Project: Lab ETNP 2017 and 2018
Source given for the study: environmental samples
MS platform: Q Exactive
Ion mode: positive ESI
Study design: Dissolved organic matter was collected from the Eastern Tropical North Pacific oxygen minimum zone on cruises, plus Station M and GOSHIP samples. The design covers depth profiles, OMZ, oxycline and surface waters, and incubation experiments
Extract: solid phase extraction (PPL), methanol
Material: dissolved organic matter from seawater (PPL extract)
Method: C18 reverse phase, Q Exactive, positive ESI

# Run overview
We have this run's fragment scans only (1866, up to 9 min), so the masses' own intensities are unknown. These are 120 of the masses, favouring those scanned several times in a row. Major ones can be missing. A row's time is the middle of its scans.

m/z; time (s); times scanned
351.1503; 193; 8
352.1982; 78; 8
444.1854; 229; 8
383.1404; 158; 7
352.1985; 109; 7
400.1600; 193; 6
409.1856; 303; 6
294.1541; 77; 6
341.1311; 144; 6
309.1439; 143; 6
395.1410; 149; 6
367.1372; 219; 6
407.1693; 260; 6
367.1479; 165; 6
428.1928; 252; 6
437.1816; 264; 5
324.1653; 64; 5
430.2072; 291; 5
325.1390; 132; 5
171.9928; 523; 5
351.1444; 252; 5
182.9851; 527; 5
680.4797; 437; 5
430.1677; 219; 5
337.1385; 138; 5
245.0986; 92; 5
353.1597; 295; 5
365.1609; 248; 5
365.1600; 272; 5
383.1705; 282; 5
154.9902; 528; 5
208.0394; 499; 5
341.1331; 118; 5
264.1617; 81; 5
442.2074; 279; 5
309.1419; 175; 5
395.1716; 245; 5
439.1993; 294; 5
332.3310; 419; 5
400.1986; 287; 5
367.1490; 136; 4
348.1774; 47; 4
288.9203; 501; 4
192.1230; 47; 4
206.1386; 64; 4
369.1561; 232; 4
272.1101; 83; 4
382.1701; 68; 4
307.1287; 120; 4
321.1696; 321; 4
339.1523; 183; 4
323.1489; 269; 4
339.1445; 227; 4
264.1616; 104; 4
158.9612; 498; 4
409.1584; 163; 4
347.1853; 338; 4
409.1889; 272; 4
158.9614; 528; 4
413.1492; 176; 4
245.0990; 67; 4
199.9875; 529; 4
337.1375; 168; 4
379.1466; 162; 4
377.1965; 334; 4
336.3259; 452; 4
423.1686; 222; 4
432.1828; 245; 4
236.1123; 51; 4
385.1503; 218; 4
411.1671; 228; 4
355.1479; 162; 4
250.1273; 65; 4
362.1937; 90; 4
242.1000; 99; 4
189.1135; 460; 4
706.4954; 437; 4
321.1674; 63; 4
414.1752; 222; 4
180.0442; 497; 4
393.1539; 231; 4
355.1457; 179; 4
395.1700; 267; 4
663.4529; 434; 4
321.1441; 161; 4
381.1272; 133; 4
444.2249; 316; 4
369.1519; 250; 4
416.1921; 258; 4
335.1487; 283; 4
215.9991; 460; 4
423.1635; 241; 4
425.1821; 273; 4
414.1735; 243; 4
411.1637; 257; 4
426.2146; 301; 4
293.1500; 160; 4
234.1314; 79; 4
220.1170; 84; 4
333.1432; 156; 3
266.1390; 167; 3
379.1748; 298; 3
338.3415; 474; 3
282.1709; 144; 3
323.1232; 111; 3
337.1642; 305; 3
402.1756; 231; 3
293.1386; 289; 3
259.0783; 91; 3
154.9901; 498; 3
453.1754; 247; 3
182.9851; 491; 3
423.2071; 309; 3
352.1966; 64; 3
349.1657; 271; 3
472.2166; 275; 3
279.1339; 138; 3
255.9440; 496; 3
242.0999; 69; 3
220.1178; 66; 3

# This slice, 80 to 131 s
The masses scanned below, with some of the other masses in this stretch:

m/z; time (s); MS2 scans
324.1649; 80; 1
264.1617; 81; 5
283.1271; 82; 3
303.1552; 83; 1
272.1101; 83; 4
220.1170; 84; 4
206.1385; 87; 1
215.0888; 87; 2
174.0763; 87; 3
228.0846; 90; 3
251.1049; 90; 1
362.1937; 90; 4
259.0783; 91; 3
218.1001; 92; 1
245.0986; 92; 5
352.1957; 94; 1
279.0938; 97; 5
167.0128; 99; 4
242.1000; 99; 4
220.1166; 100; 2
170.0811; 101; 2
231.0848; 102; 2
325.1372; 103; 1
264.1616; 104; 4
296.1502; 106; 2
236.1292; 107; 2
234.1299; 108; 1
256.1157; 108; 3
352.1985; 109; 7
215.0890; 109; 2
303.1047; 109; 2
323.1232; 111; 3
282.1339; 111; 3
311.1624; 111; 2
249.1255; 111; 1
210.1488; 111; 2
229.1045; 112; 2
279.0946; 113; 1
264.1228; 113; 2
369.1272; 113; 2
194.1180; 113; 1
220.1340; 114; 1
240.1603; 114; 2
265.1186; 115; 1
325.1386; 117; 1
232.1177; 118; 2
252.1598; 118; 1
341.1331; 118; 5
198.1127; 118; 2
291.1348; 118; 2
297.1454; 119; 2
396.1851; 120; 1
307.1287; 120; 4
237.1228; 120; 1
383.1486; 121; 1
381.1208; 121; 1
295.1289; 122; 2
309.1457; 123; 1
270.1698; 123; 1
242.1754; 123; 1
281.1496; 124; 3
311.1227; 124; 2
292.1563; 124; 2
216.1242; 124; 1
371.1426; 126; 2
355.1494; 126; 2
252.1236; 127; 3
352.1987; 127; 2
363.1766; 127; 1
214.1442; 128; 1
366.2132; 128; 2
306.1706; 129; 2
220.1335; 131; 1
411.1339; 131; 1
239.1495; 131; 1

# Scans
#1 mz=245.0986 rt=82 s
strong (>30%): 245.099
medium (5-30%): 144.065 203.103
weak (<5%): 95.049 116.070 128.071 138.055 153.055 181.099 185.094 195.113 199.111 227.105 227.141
Small ions: 116.070 C5H10NO2+, 95.049 C6H7O+.

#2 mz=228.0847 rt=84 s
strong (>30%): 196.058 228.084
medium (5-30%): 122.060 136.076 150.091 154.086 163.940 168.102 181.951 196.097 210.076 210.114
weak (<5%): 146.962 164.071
Ion C8H15NNaO5+, likely [M+Na]+ of C8H15NO5; structure open. (p = 0.74).
Peak formulas, by exact mass:
228.084 = precursor
196.058 = C7H11NNaO4+ (CH4O lost)
154.086 = C8H12NO2+
136.076 = C8H10NO+
122.060 = C7H8NO+

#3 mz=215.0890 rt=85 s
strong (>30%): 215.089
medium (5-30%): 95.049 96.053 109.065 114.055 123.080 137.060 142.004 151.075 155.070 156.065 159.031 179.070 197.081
Not annotated.

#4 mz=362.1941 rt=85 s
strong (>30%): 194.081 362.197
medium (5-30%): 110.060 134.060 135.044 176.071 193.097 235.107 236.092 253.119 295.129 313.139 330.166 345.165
Best ion formula, uncertain: C20H28NO5+. A better scan would help confirm this. (p = 0.74).
Peak formulas, by exact mass:
362.197 = precursor
236.092 = C12H14NO4+
194.081 = C10H12NO3+
176.071 = C10H10NO2+
135.044 = C8H7O2+
134.060 = C8H8NO+
110.060 = C6H8NO+

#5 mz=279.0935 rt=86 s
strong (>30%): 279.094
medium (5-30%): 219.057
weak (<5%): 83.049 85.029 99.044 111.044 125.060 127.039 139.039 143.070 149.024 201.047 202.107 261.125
Best ion formula, uncertain: C18H16OP+.

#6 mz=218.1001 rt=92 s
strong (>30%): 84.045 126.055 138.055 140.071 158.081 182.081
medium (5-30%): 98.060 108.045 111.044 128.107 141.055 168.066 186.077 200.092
Ion C9H16NO5+, likely [M+H]+ of C9H15NO5; structure open. (p = 0.75).
Peak formulas, by exact mass:
200.092 = C9H14NO4+ (H2O lost)
186.077 = C8H12NO4+ (CH4O lost)
182.081 = C9H12NO3+ (2 H2O lost)
168.066 = C8H10NO3+
158.081 = C7H12NO3+ (C2H4O2 lost)
141.055 = C7H9O3+ (C2H7NO2 lost)
140.071 = C7H10NO2+ (C2H6O3 lost)
138.055 = C7H8NO2+
128.107 = C7H14NO+ (C2H2O4 lost)
126.055 = C6H8NO2+ (C3H8O3 lost)
111.044 = C6H7O2+
108.045 = C6H6NO+
98.060 = C5H8NO+
84.045 = C4H6NO+

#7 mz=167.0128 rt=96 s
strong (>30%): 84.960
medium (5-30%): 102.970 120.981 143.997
Reads as inorganic or metal-containing ion. (p = 0.80)

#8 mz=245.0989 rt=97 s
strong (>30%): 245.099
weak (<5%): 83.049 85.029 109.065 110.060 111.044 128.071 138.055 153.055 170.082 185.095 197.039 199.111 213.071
Best ion formula, uncertain: C9H18NaO6+. A better scan would help confirm this.

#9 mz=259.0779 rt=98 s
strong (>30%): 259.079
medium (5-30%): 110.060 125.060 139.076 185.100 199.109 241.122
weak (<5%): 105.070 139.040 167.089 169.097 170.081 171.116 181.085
Small ions: 171.116 C13H15+, 105.070 C8H9+.

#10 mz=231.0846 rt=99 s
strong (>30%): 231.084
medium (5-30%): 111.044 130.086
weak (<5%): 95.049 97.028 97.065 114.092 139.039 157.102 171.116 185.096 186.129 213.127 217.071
Small ions: 171.116 C13H15+, 157.102 C12H13+, 139.039 C7H7O3+, 111.044 C6H7O2+, 97.065 C6H9O+, 97.028 C5H5O2+, 95.049 C6H7O+.

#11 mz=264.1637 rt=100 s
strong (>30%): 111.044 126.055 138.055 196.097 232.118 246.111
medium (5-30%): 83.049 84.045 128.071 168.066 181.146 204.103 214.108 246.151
No annotation.

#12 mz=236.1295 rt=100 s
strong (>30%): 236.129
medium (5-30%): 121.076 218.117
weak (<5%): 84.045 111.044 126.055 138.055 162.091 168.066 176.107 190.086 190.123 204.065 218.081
Best ion formula, uncertain: C13H18NO3+. A better scan would help confirm this. (p = 0.80).
Peak formulas, by exact mass:
236.129 = precursor
218.117 = C13H16NO2+ (H2O lost)
190.123 = C12H16NO+ (CH2O2 lost)
190.086 = C11H12NO2+ (C2H6O lost)
176.107 = C11H14NO+ (C2H4O2 lost)
168.066 = C8H10NO3+ (C5H8 lost)
162.091 = C10H12NO+ (C3H6O2 lost)
138.055 = C7H8NO2+ (C6H10O lost)
126.055 = C6H8NO2+
111.044 = C6H7O2+
84.045 = C4H6NO+

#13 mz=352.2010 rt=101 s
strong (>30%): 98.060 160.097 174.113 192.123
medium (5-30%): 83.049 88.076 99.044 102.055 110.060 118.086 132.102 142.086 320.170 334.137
Small ions: 174.113 C8H16NO3+, 160.097 C7H14NO3+, 132.102 C6H14NO2+, 118.086 C5H12NO2+, 110.060 C6H8NO+, 102.055 C4H8NO2+, 99.044 C5H7O2+, 98.060 C5H8NO+, 88.076 C4H10NO+, 83.049 C5H7O+.

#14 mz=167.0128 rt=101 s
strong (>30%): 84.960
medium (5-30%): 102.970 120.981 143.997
Reads as inorganic or metal-containing ion. (p = 0.80)

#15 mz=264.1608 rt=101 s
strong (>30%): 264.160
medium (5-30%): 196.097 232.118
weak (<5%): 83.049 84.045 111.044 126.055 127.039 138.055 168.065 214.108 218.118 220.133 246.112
Best ion formula, uncertain: C15H22NO3+. (p = 0.81).
Peak formulas, by exact mass:
264.160 = precursor
220.133 = C13H18NO2+ (C2H4O lost)
218.118 = C13H16NO2+ (C2H6O lost)
196.097 = C10H14NO3+ (C5H8 lost)
168.065 = C8H10NO3+ (C7H12 lost)
138.055 = C7H8NO2+
127.039 = C6H7O3+
126.055 = C6H8NO2+
111.044 = C6H7O2+
84.045 = C4H6NO+
83.049 = C5H7O+

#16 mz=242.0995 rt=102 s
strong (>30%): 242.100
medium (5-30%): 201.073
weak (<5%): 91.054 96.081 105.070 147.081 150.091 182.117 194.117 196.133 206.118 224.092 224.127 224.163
The ion is C9H17NNaO5+. This ion alone may not settle the call.

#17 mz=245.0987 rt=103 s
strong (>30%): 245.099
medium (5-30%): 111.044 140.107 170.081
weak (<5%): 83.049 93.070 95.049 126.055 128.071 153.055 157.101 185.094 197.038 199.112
Small ions: 157.101 C12H13+, 95.049 C6H7O+, 93.070 C7H9+, 83.049 C5H7O+.

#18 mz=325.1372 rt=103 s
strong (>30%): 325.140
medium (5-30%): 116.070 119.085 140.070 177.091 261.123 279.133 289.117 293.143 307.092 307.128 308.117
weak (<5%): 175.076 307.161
Mass differences fit 2 H2O to 289.117, CH2O2 to 279.133. Small ions: 119.085 C9H11+, 116.070 C5H10NO2+.

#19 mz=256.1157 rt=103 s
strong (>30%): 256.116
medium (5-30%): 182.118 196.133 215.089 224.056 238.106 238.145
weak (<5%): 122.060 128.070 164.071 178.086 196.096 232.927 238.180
Best ion formula, uncertain: C10H19NNaO5+. (p = 0.66).
Peak formulas, by exact mass:
256.116 = precursor
238.106 = C10H17NNaO4+ (H2O lost)
215.089 = C8H16NaO5+ (C2H3N lost)
196.096 = C10H14NO3+
182.118 = C10H16NO2+
178.086 = C10H12NO2+
164.071 = C9H10NO2+
128.070 = C6H10NO2+
122.060 = C7H8NO+

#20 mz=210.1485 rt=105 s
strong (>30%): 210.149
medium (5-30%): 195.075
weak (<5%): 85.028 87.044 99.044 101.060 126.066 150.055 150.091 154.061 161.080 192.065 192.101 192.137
Best ion formula, uncertain: C12H20NO2+.

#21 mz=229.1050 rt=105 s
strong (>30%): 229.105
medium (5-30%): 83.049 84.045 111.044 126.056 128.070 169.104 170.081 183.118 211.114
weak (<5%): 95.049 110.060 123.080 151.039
Small ions: 110.060 C6H8NO+, 84.045 C4H6NO+.

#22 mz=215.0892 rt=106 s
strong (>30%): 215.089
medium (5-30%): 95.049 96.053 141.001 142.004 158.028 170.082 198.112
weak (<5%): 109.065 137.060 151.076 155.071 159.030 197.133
Small ions: 170.082 C8H12NO3+.

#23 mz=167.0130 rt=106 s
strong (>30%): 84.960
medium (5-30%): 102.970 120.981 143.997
Reads as inorganic or metal-containing ion. (p = 0.80)

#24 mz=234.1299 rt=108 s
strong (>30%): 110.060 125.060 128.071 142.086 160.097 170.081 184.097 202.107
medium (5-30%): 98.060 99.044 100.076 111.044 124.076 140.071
No confident match or formula.

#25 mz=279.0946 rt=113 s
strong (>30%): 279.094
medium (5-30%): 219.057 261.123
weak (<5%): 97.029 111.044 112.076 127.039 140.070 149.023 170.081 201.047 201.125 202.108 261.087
Best ion formula, uncertain: C18H16OP+.

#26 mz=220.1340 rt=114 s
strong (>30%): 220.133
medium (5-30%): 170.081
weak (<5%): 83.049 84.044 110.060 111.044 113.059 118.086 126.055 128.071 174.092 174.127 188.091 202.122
The ion is C13H18NO2+. (p = 0.91).
Peak formulas, by exact mass:
220.133 = precursor
202.122 = C13H16NO+ (H2O lost)
174.127 = C12H16N+ (CH2O2 lost)
174.092 = C11H12NO+ (C2H6O lost)
128.071 = C6H10NO2+ (C7H8 lost)
126.055 = C6H8NO2+ (C7H10 lost)
118.086 = C5H12NO2+
113.059 = C6H9O2+
111.044 = C6H7O2+
110.060 = C6H8NO+
84.044 = C4H6NO+
83.049 = C5H7O+

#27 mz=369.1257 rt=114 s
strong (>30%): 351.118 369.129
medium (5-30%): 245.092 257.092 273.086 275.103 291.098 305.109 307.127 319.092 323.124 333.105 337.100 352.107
Mass differences fit CH4O to 337.100, 2 H2O to 333.105, CH2O2 + H2O to 305.109. Candidate ion formulas, none certain: C14H22N2NaO8+, score 0.49.

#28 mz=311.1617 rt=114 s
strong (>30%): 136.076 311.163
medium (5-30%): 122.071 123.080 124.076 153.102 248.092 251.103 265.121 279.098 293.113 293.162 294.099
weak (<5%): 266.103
Reads as metal adduct ion. (p = 0.55)

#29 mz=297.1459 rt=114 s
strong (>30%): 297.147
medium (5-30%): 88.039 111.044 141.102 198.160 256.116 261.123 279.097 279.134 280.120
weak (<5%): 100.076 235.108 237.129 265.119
Mass differences fit NH3 to 280.120, CH4O to 265.119. Small ions: 111.044 C6H7O2+, 100.076 C5H10NO+, 88.039 C3H6NO2+.

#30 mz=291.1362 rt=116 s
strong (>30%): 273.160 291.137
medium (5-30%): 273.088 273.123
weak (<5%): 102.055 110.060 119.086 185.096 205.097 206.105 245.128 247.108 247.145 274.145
Small ions: 119.086 C9H11+, 110.060 C6H8NO+, 102.055 C4H8NO2+.

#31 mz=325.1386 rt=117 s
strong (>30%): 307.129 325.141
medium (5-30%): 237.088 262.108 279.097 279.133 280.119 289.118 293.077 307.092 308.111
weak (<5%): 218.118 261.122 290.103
Ion C15H21N2O6+, likely [M+H]+ of C15H20N2O6; structure open. (p = 0.85).
Peak formulas, by exact mass:
325.141 = precursor
308.111 = C15H18NO6+ (NH3 lost)
307.129 = C15H19N2O5+ (H2O lost)
290.103 = C15H16NO5+ (H2O + NH3 lost)
289.118 = C15H17N2O4+ (2 H2O lost)
280.119 = C14H18NO5+ (CH3NO lost)
279.133 = C14H19N2O4+ (CH2O2 lost)
279.097 = C13H15N2O5+ (C2H6O lost)
262.108 = C14H16NO4+ (CH5NO2 lost)
261.122 = C14H17N2O3+ (CH2O2 + H2O lost)
237.088 = C11H13N2O4+ (C4H8O2 lost)
218.118 = C13H16NO2+

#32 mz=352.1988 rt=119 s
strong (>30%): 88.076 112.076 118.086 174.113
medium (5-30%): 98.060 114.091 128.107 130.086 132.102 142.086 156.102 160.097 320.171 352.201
Small ions: 160.097 C7H14NO3+, 156.102 C8H14NO2+, 142.086 C7H12NO2+, 132.102 C6H14NO2+, 130.086 C6H12NO2+, 128.107 C7H14NO+, 118.086 C5H12NO2+, 112.076 C6H10NO+, 98.060 C5H8NO+, 88.076 C4H10NO+.

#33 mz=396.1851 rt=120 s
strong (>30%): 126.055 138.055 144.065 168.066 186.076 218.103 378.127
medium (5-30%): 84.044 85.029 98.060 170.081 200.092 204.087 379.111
Tentatively COC1OC(C)C(OC2OC(CO)C(O)C(OC)C2NC(C)=O)C(O)C1O or a related isomer (C16H29NO10, [M+H]+). (p = 0.50).
Peak formulas, by exact mass:
218.103 = C9H16NO5+
204.087 = C8H14NO5+
200.092 = C9H14NO4+
186.076 = C8H12NO4+
170.081 = C8H12NO3+
168.066 = C8H10NO3+
144.065 = C6H10NO3+
138.055 = C7H8NO2+
126.055 = C6H8NO2+
98.060 = C5H8NO+
85.029 = C4H5O2+
84.044 = C4H6NO+

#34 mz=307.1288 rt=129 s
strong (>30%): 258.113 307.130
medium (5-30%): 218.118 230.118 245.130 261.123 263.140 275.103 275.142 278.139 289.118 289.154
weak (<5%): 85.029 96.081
This mass peaks at the same time as that of scan 31, and the two masses fit one molecule, C15H20N2O6, as [M+H]+ there and [M+H-H2O]+ here. So this ion is probably C15H19N2O5+.
Peak formulas, by exact mass:
307.130 = precursor
289.118 = C15H17N2O4+ (H2O lost)
275.103 = C14H15N2O4+ (CH4O lost)
263.140 = C14H19N2O3+ (CO2 lost)
261.123 = C14H17N2O3+ (CH2O2 lost)
230.118 = C14H16NO2+ (CH3NO3 lost)
218.118 = C13H16NO2+ (C2H3NO3 lost)
96.081 = C6H10N+
85.029 = C4H5O2+

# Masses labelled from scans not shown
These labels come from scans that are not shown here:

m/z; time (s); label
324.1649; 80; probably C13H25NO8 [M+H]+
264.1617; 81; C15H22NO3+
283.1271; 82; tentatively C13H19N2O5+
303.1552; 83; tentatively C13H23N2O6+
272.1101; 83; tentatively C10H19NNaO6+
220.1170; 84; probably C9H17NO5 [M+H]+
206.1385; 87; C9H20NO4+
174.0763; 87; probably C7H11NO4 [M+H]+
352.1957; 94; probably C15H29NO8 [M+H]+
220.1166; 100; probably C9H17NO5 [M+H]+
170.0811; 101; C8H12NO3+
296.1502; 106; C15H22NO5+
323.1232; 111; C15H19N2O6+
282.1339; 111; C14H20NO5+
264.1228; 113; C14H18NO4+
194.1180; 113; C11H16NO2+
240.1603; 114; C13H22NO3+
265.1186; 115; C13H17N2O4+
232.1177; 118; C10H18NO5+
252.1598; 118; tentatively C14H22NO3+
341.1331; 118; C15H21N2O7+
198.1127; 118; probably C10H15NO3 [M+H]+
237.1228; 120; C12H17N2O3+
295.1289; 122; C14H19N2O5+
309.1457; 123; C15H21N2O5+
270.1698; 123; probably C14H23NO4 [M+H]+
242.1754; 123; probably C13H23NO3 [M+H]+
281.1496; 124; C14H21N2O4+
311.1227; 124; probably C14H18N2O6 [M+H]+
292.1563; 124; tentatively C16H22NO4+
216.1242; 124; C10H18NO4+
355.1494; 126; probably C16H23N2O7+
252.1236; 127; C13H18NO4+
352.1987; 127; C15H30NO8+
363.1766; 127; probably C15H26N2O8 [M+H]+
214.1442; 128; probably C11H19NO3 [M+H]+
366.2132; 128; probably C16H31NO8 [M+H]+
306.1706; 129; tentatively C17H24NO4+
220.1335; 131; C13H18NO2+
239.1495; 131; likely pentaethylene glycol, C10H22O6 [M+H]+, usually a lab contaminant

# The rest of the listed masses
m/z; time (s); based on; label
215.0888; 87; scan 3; unlabelled
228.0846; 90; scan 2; probably C8H15NO5 [M+Na]+
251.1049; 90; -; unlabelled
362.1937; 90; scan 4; tentatively C20H28NO5+
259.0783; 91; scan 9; unlabelled
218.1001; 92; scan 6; probably C9H15NO5 [M+H]+
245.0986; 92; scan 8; tentatively C9H18NaO6+
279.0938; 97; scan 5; tentatively C18H16OP+
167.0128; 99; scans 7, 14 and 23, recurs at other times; probably an inorganic or metal-containing ion (perhaps background, or a peak's tail)
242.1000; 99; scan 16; probably C9H17NNaO5+
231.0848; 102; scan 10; unlabelled
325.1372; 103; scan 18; unlabelled
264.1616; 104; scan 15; tentatively C15H22NO3+
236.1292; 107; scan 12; tentatively C13H18NO3+
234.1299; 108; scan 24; unlabelled
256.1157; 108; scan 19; tentatively C10H19NNaO5+
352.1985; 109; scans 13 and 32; unlabelled
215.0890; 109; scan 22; unlabelled
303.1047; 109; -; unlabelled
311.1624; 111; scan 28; probably a metal adduct ion
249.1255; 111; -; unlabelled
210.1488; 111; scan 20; tentatively C12H20NO2+
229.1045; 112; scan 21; unlabelled
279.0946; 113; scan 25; tentatively C18H16OP+
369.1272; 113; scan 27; unlabelled
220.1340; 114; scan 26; C13H18NO2+
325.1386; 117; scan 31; probably C15H20N2O6 [M+H]+
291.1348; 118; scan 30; unlabelled
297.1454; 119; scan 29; unlabelled
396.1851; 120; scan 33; tentatively COC1OC(C)C(OC2OC(CO)C(O)C(OC)C2NC(C)=O)C(O)C1O or an isomer, C16H29NO10 [M+H]+
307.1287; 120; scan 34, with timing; probably [M+H-H2O]+ of the molecule that gives 325.1386 (C15H20N2O6)
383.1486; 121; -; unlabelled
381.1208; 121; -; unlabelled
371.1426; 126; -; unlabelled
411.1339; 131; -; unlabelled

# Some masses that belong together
- At 117 s, 2 masses probably come from one molecule, C15H20N2O6: 325.1386 [M+H]+ and 307.1287 [M+H-H2O]+.